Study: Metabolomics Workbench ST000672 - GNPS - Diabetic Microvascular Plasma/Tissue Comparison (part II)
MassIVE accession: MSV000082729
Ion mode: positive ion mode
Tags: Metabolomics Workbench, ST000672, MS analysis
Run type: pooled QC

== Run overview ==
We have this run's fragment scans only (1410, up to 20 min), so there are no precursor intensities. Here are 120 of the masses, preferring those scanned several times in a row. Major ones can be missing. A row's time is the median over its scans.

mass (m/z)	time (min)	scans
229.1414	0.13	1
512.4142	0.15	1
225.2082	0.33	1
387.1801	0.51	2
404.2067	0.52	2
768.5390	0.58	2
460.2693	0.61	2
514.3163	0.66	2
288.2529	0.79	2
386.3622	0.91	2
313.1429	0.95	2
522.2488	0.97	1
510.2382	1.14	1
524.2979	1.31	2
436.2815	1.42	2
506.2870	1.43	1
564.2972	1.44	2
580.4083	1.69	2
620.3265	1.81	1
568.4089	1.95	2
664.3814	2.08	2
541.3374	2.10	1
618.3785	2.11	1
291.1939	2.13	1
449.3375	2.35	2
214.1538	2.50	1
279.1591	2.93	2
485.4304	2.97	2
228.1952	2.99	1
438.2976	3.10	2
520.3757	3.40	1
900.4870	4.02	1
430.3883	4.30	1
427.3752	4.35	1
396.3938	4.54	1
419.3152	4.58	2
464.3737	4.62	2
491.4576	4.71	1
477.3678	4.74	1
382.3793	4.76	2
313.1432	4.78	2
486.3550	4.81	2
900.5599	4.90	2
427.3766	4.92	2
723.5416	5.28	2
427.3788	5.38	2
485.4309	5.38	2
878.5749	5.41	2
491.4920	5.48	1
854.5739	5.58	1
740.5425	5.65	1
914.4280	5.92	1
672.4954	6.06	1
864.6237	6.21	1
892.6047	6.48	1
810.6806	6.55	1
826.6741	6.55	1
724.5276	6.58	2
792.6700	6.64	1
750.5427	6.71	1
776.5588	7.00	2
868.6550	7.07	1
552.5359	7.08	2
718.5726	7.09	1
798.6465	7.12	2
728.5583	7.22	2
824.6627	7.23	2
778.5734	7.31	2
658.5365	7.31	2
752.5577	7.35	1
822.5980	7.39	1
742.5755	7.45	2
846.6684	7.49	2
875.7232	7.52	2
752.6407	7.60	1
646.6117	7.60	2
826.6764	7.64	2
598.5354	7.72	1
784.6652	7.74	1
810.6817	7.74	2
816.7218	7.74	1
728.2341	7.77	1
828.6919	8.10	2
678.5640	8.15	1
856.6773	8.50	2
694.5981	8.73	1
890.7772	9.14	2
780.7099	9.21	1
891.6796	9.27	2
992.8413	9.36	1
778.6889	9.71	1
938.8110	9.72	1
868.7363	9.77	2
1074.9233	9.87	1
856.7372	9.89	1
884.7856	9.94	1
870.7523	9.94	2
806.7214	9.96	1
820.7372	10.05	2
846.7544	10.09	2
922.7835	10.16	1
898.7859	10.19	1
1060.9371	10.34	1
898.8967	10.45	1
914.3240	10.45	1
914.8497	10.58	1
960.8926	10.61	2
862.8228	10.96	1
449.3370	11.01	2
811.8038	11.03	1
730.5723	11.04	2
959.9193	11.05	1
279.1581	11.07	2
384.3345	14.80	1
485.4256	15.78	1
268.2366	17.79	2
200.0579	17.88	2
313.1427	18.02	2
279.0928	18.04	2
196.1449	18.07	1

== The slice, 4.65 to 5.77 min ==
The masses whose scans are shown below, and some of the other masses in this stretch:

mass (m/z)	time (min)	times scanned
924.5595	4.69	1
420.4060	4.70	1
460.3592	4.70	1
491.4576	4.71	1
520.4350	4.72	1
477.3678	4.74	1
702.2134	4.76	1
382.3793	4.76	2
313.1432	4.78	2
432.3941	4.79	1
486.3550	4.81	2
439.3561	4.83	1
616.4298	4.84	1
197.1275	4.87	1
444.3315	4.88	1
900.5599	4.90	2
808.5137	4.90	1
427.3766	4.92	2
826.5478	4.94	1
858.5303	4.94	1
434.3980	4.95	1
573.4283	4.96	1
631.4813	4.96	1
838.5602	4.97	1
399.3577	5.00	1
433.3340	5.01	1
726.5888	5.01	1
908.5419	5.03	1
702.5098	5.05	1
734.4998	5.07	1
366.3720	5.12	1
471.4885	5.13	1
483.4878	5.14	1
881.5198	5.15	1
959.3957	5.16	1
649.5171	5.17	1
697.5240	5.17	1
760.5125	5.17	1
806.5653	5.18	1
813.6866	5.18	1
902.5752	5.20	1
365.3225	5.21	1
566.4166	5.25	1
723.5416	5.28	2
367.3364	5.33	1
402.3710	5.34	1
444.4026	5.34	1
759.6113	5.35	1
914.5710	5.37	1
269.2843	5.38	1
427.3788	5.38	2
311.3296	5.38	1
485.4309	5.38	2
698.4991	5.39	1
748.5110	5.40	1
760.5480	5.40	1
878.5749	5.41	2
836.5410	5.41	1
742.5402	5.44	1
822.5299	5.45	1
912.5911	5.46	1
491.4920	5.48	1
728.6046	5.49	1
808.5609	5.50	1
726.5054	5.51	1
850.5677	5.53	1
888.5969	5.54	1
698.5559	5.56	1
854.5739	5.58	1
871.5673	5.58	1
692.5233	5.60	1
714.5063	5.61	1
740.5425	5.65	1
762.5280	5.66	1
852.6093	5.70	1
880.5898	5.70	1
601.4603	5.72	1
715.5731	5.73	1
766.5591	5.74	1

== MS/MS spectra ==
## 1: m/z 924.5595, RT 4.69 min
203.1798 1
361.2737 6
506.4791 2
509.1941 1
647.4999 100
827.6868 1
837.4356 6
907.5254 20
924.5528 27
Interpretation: Level 3: PI 40:8 | C49H79O13P | [M+NH4]+.
Assigned peaks:
m/z 361.2737 C23H37O3+
m/z 924.5528 C49H83NO13P+ (precursor)

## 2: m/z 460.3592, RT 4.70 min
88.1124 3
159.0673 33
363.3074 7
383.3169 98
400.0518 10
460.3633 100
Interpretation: Best ion formula, uncertain: C25H50NO6+. This scan alone may not settle the call. (p = 0.71).
Assigned peaks:
m/z 159.0673 C10H9NO+•
m/z 383.3169 C23H43O4+
m/z 460.3633 C25H50NO6+ (precursor)

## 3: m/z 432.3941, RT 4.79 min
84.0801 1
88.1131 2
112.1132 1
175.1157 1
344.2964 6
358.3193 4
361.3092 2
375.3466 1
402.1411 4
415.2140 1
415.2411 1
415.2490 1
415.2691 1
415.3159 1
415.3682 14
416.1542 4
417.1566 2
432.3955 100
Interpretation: Best ion formula, uncertain: C27H50N3O+. (p = 0.76).
Assigned peaks:
m/z 84.0801 C5H10N+
m/z 88.1131 C5H14N+
m/z 112.1132 C7H14N+
m/z 344.2964 C23H38NO+
m/z 361.3092 C22H39N3O+•
m/z 415.3682 C27H47N2O+
m/z 432.3955 C27H50N3O+ (precursor)

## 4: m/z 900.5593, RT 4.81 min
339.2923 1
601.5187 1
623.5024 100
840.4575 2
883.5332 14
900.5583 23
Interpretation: PI 38:6, C47H79O13P, [M+NH4]+; phosphatidylinositol by its class-specific fragments.
Assigned peaks:
m/z 883.5332 C47H80O13P+
m/z 900.5583 C47H83NO13P+ (precursor)

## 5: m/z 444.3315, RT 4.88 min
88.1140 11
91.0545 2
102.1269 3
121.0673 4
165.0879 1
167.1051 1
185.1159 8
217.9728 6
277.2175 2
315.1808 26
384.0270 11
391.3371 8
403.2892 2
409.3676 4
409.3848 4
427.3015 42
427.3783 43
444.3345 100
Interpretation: Best ion formula, uncertain: C24H46NO6+. The call may need more than this one scan.

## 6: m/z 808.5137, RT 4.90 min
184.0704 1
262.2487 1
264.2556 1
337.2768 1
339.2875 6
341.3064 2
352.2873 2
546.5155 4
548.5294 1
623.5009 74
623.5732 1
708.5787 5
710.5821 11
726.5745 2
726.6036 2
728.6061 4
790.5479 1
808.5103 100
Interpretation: Fragments are those of a phosphatidylserine. Mass fits PS 38:6, C44H74NO10P, as [M+H]+.
Assigned peaks:
m/z 339.2875 C21H39O3+
m/z 808.5103 C44H75NO10P+ (precursor)

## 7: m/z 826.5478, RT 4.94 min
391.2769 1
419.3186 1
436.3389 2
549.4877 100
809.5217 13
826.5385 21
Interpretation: Likely formula C41H77O13P ([M+NH4]+, ion C41H81NO13P+). (p = 1.00).
Assigned peaks:
m/z 549.4877 C35H65O4+
m/z 809.5217 C41H78O13P+
m/z 826.5385 C41H81NO13P+ (precursor)

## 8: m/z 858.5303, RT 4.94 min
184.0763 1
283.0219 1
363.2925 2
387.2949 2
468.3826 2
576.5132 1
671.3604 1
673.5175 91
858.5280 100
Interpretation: PS 42:9, C48H76NO10P, [M+H]+; phosphatidylserine by its class-specific fragments.

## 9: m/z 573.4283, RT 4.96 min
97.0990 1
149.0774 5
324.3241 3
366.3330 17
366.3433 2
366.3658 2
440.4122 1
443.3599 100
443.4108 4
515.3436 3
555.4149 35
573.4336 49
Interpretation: Likely formula C31H60N2O5S ([M+H]+, ion C31H61N2O5S+). (p = 0.95).
Ranked candidates for C31H60N2O5S [M+H]+:
CCCCCCCCCCCCCCCCCCCC(=O)SCCNC(=O)CCNC(=O)C(O)C(C)(C)CO (in silico) 0.21
other 0.79

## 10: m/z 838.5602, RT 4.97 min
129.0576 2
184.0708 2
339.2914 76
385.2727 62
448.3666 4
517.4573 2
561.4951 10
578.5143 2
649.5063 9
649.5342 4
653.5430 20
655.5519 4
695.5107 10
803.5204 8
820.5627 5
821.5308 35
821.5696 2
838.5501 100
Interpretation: Best ion formula, uncertain: C46H81NO10P+.
Assigned peaks:
m/z 339.2914 C21H39O3+
m/z 649.5063 C39H69O7+
m/z 649.5342 C40H74O4P+
m/z 655.5519 C39H75O7+
m/z 803.5204 C46H76O9P+
m/z 821.5308 C46H78O10P+
m/z 838.5501 C46H81NO10P+ (precursor)

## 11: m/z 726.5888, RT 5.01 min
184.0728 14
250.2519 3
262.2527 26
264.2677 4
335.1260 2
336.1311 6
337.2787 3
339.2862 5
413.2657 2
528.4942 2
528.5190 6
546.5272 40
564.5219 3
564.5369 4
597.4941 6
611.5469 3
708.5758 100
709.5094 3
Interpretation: Likely formula C42H79NO8 ([M+H]+, ion C42H80NO8+). (p = 0.96). Likely class: Sphingolipids.
Assigned peaks:
m/z 262.2527 C18H32N+
m/z 546.5272 C36H68NO2+
m/z 564.5369 C36H70NO3+
m/z 708.5758 C42H78NO7+

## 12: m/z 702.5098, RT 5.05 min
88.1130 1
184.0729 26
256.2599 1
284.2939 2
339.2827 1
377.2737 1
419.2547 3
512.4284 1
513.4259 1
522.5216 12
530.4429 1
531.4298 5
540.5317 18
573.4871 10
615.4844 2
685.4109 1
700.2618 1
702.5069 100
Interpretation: Lipid: PC 30:2 (C38H72NO8P, [M+H]+).
Assigned peaks:
m/z 88.1130 C5H14N+
m/z 184.0729 C5H15NO4P+
m/z 284.2939 C18H38NO+
m/z 419.2547 C21H40O6P+
m/z 512.4284 C30H58NO5+
m/z 522.5216 C34H68NO2+
m/z 531.4298 C33H57NO4+•
m/z 540.5317 C34H70NO3+
m/z 573.4871 C37H65O4+
m/z 702.5069 C38H73NO8P+ (precursor)

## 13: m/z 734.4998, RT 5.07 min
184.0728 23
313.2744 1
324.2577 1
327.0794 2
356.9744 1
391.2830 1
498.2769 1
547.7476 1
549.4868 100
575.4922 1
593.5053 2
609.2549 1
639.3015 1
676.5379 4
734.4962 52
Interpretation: PS 32:1, C38H72NO10P, [M+H]+; phosphatidylserine by its class-specific fragments.
Assigned peaks:
m/z 549.4868 C35H65O4+
m/z 734.4962 C38H73NO10P+ (precursor)

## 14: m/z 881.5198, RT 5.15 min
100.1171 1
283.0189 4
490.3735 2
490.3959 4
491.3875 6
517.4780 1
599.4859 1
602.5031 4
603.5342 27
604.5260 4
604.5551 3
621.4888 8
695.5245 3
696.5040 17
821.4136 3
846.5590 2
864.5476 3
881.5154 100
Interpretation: Best ion formula, uncertain: C45H79NaO13P+. This scan alone may not settle the call. (p = 0.71).
Assigned peaks:
m/z 283.0189 C6H13NaO9P+
m/z 881.5154 C45H79NaO13P+ (precursor)

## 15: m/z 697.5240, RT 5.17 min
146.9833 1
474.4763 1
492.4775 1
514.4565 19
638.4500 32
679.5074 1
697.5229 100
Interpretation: [M+Na]+ of SM 32:1;O2, C37H75N2O6P. (p = 0.96).
Assigned peaks:
m/z 638.4500 C34H66NNaO6P+
m/z 697.5229 C37H75N2NaO6P+ (precursor)

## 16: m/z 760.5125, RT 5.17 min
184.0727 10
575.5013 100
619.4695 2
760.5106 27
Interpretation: [M+H]+ of PS 34:2, C40H74NO10P. (p = 1.00).
Assigned peaks:
m/z 184.0727 C5H15NO4P+
m/z 575.5013 C37H67O4+
m/z 760.5106 C40H75NO10P+ (precursor)

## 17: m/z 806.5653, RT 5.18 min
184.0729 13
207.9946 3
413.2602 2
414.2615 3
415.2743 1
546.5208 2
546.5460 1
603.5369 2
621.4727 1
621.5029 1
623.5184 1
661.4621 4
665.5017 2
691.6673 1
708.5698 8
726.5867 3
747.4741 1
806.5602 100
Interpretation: phosphatidylcholine; PC 38:6; C46H80NO8P; [M+H]+.
Assigned peaks:
m/z 184.0729 C5H15NO4P+
m/z 603.5369 C39H71O4+
m/z 661.4621 C39H66O6P+
m/z 708.5698 C42H79NO5P+

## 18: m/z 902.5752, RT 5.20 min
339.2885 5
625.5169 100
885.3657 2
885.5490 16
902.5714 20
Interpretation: Likely formula C47H81O13P ([M+NH4]+, ion C47H85NO13P+). (p = 1.00). Likely class: Glycerophospholipids.
Assigned peaks:
m/z 339.2885 C21H39O3+
m/z 885.5490 C47H82O13P+
m/z 902.5714 C47H85NO13P+ (precursor)

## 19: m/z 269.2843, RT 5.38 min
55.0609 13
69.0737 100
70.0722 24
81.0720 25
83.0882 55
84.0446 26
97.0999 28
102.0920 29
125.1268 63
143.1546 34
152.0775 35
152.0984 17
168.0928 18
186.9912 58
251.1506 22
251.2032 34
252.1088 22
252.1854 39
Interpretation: Best ion formula, uncertain: C18H37O+.

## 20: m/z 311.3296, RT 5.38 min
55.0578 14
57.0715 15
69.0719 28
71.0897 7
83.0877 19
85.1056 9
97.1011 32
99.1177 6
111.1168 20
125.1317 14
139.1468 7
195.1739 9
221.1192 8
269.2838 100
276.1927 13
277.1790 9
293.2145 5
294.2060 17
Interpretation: Best ion formula, uncertain: C21H43O+. (p = 0.66).
Assigned peaks:
m/z 97.1011 C7H13+
m/z 99.1177 C7H15+
m/z 111.1168 C8H15+
m/z 125.1317 C9H17+
m/z 269.2838 C18H37O+

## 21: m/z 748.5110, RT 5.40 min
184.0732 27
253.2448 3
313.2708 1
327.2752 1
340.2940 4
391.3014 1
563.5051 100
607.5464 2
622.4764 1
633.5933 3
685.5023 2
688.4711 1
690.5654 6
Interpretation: [M+H]+ of PS 33:1, C39H74NO10P (rule-based lipid annotation).
Assigned peaks:
m/z 563.5051 C36H67O4+

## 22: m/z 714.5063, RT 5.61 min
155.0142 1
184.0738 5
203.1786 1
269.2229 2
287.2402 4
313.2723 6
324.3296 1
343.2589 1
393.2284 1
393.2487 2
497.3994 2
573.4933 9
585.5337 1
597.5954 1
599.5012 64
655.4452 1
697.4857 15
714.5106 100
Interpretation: Ion formula C39H73NO8P+; adduct and structure open. (p = 0.95). Likely class: Glycerophospholipids.
Assigned peaks:
m/z 184.0738 C5H15NO4P+
m/z 313.2723 C19H37O3+
m/z 714.5106 C39H73NO8P+ (precursor)

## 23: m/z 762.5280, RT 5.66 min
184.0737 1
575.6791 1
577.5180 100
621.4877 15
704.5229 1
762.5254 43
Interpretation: PS 34:1, C40H76NO10P, [M+H]+; phosphatidylserine by its class-specific fragments.
Assigned peaks:
m/z 577.5180 C37H69O4+
m/z 621.4877 C34H70O7P+
m/z 762.5254 C40H77NO10P+ (precursor)

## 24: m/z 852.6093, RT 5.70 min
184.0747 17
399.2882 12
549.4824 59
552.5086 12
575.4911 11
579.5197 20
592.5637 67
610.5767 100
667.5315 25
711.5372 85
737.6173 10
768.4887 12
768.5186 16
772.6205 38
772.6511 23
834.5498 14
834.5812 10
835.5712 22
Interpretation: A weak lead: PC 40:5;O, C48H86NO9P, [M+H]+. This scan alone may not settle the call. (p = 0.68).
Assigned peaks:
m/z 592.5637 C38H74NO3+
m/z 610.5767 C38H76NO4+
m/z 768.5186 C42H75NO9P+

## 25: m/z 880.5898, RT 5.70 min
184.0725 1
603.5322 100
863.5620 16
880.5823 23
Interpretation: Likely formula C45H83O13P ([M+NH4]+, ion C45H87NO13P+). (p = 1.00).
Assigned peaks:
m/z 603.5322 C39H71O4+
m/z 863.5620 C45H84O13P+
m/z 880.5823 C45H87NO13P+ (precursor)

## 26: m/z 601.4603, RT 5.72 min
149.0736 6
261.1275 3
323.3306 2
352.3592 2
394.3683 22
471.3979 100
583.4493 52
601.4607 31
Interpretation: Likely formula C33H64N2O5S ([M+H]+, ion C33H65N2O5S+). (p = 0.99).
Assigned peaks:
m/z 149.0736 C5H13N2OS+
m/z 394.3683 C25H48NO2+
m/z 583.4493 C33H63N2O4S+
m/z 601.4607 C33H65N2O5S+ (precursor)
Ranked candidates for C33H64N2O5S [M+H]+:
CCCCCCCCCCCCCCCCCCCCCC(=O)SCCNC(=O)CCNC(=O)C(O)C(C)(C)CO (in silico) 0.19
other 0.81

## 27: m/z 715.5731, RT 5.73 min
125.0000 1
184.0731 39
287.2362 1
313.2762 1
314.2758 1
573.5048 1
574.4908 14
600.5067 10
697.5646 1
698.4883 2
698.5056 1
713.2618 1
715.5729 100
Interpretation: Level 3: SM 35:2;O2 | C40H79N2O6P | [M+H]+.
Assigned peaks:
m/z 184.0731 C5H15NO4P+
m/z 715.5729 C40H80N2O6P+ (precursor)

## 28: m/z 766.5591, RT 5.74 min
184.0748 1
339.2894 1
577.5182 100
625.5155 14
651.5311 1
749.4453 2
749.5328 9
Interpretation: Lipid: PG 34:1 (C40H77O10P, [M+NH4]+).
Assigned peaks:
m/z 577.5182 C37H69O4+
m/z 625.5155 C34H74O7P+
m/z 749.5328 C40H78O10P+

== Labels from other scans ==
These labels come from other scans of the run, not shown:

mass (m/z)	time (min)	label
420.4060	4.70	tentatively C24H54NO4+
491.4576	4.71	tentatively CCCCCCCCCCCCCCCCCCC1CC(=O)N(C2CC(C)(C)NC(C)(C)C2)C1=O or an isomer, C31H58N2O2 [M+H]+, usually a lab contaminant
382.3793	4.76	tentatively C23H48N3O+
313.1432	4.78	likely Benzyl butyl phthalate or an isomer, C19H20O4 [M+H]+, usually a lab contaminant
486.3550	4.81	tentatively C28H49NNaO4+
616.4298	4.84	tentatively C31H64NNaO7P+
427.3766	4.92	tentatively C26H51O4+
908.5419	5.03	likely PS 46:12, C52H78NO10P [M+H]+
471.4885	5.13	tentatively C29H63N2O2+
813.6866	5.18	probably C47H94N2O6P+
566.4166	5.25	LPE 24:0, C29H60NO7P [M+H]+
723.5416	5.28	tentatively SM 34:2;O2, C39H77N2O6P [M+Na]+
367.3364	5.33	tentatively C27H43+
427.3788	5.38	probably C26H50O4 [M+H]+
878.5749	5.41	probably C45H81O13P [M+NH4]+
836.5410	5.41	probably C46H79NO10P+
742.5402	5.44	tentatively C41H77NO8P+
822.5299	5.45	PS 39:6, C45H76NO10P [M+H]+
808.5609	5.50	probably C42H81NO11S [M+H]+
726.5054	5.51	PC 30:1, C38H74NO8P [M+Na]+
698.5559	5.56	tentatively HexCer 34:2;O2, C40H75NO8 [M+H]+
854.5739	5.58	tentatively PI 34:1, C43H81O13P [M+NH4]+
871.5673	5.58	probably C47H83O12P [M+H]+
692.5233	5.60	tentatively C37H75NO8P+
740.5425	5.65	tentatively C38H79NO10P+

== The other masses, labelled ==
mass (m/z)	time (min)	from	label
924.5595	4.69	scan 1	PI 40:8, C49H79O13P [M+NH4]+
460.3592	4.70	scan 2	tentatively C25H50NO6+
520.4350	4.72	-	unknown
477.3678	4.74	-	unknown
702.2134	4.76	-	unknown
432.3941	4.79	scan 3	tentatively C27H50N3O+
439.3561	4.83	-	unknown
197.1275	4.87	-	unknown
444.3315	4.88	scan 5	tentatively C24H46NO6+
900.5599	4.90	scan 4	PI 38:6, C47H79O13P [M+NH4]+
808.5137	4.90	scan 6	PS 38:6, C44H74NO10P [M+H]+
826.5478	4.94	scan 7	probably C41H77O13P [M+NH4]+
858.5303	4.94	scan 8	PS 42:9, C48H76NO10P [M+H]+
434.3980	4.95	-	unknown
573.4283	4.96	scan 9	probably C31H60N2O5S [M+H]+
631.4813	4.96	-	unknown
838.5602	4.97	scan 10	tentatively C46H81NO10P+
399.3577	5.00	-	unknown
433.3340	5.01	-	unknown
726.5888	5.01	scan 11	probably C42H79NO8 [M+H]+
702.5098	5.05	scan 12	PC 30:2, C38H72NO8P [M+H]+
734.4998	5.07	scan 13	PS 32:1, C38H72NO10P [M+H]+
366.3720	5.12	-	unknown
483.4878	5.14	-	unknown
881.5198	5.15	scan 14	tentatively C45H79NaO13P+
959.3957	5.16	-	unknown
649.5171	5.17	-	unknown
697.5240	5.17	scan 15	SM 32:1;O2, C37H75N2O6P [M+Na]+
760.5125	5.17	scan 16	PS 34:2, C40H74NO10P [M+H]+
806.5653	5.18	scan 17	PC 38:6, C46H80NO8P [M+H]+
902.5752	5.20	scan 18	probably C47H81O13P [M+NH4]+
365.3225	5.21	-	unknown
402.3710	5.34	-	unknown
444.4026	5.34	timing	probably [M+NH4]+ of the molecule that gives 427.3788 (C26H50O4)
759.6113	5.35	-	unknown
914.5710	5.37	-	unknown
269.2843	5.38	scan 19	tentatively C18H37O+
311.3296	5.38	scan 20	tentatively C21H43O+
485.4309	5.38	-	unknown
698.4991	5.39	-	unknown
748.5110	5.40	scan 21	PS 33:1, C39H74NO10P [M+H]+
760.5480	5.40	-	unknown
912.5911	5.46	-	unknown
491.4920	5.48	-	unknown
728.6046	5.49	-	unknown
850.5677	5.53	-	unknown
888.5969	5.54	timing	probably [M+NH4]+ of the molecule that gives 871.5673 (C47H83O12P)
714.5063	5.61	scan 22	C39H73NO8P+
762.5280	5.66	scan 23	PS 34:1, C40H76NO10P [M+H]+
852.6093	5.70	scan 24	tentatively PC 40:5;O, C48H86NO9P [M+H]+
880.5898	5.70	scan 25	probably C45H83O13P [M+NH4]+
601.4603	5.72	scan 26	probably C33H64N2O5S [M+H]+
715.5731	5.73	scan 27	SM 35:2;O2, C40H79N2O6P [M+H]+
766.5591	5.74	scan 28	PG 34:1 or its isomer BMP, C40H77O10P [M+NH4]+

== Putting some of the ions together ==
- At 5.38 min, 2 masses probably come from one molecule, C26H50O4: 427.3788 [M+H]+ and 444.4026 [M+NH4]+.
- At 5.58 min, 2 masses probably come from one molecule, C47H83O12P: 871.5673 [M+H]+ and 888.5969 [M+NH4]+.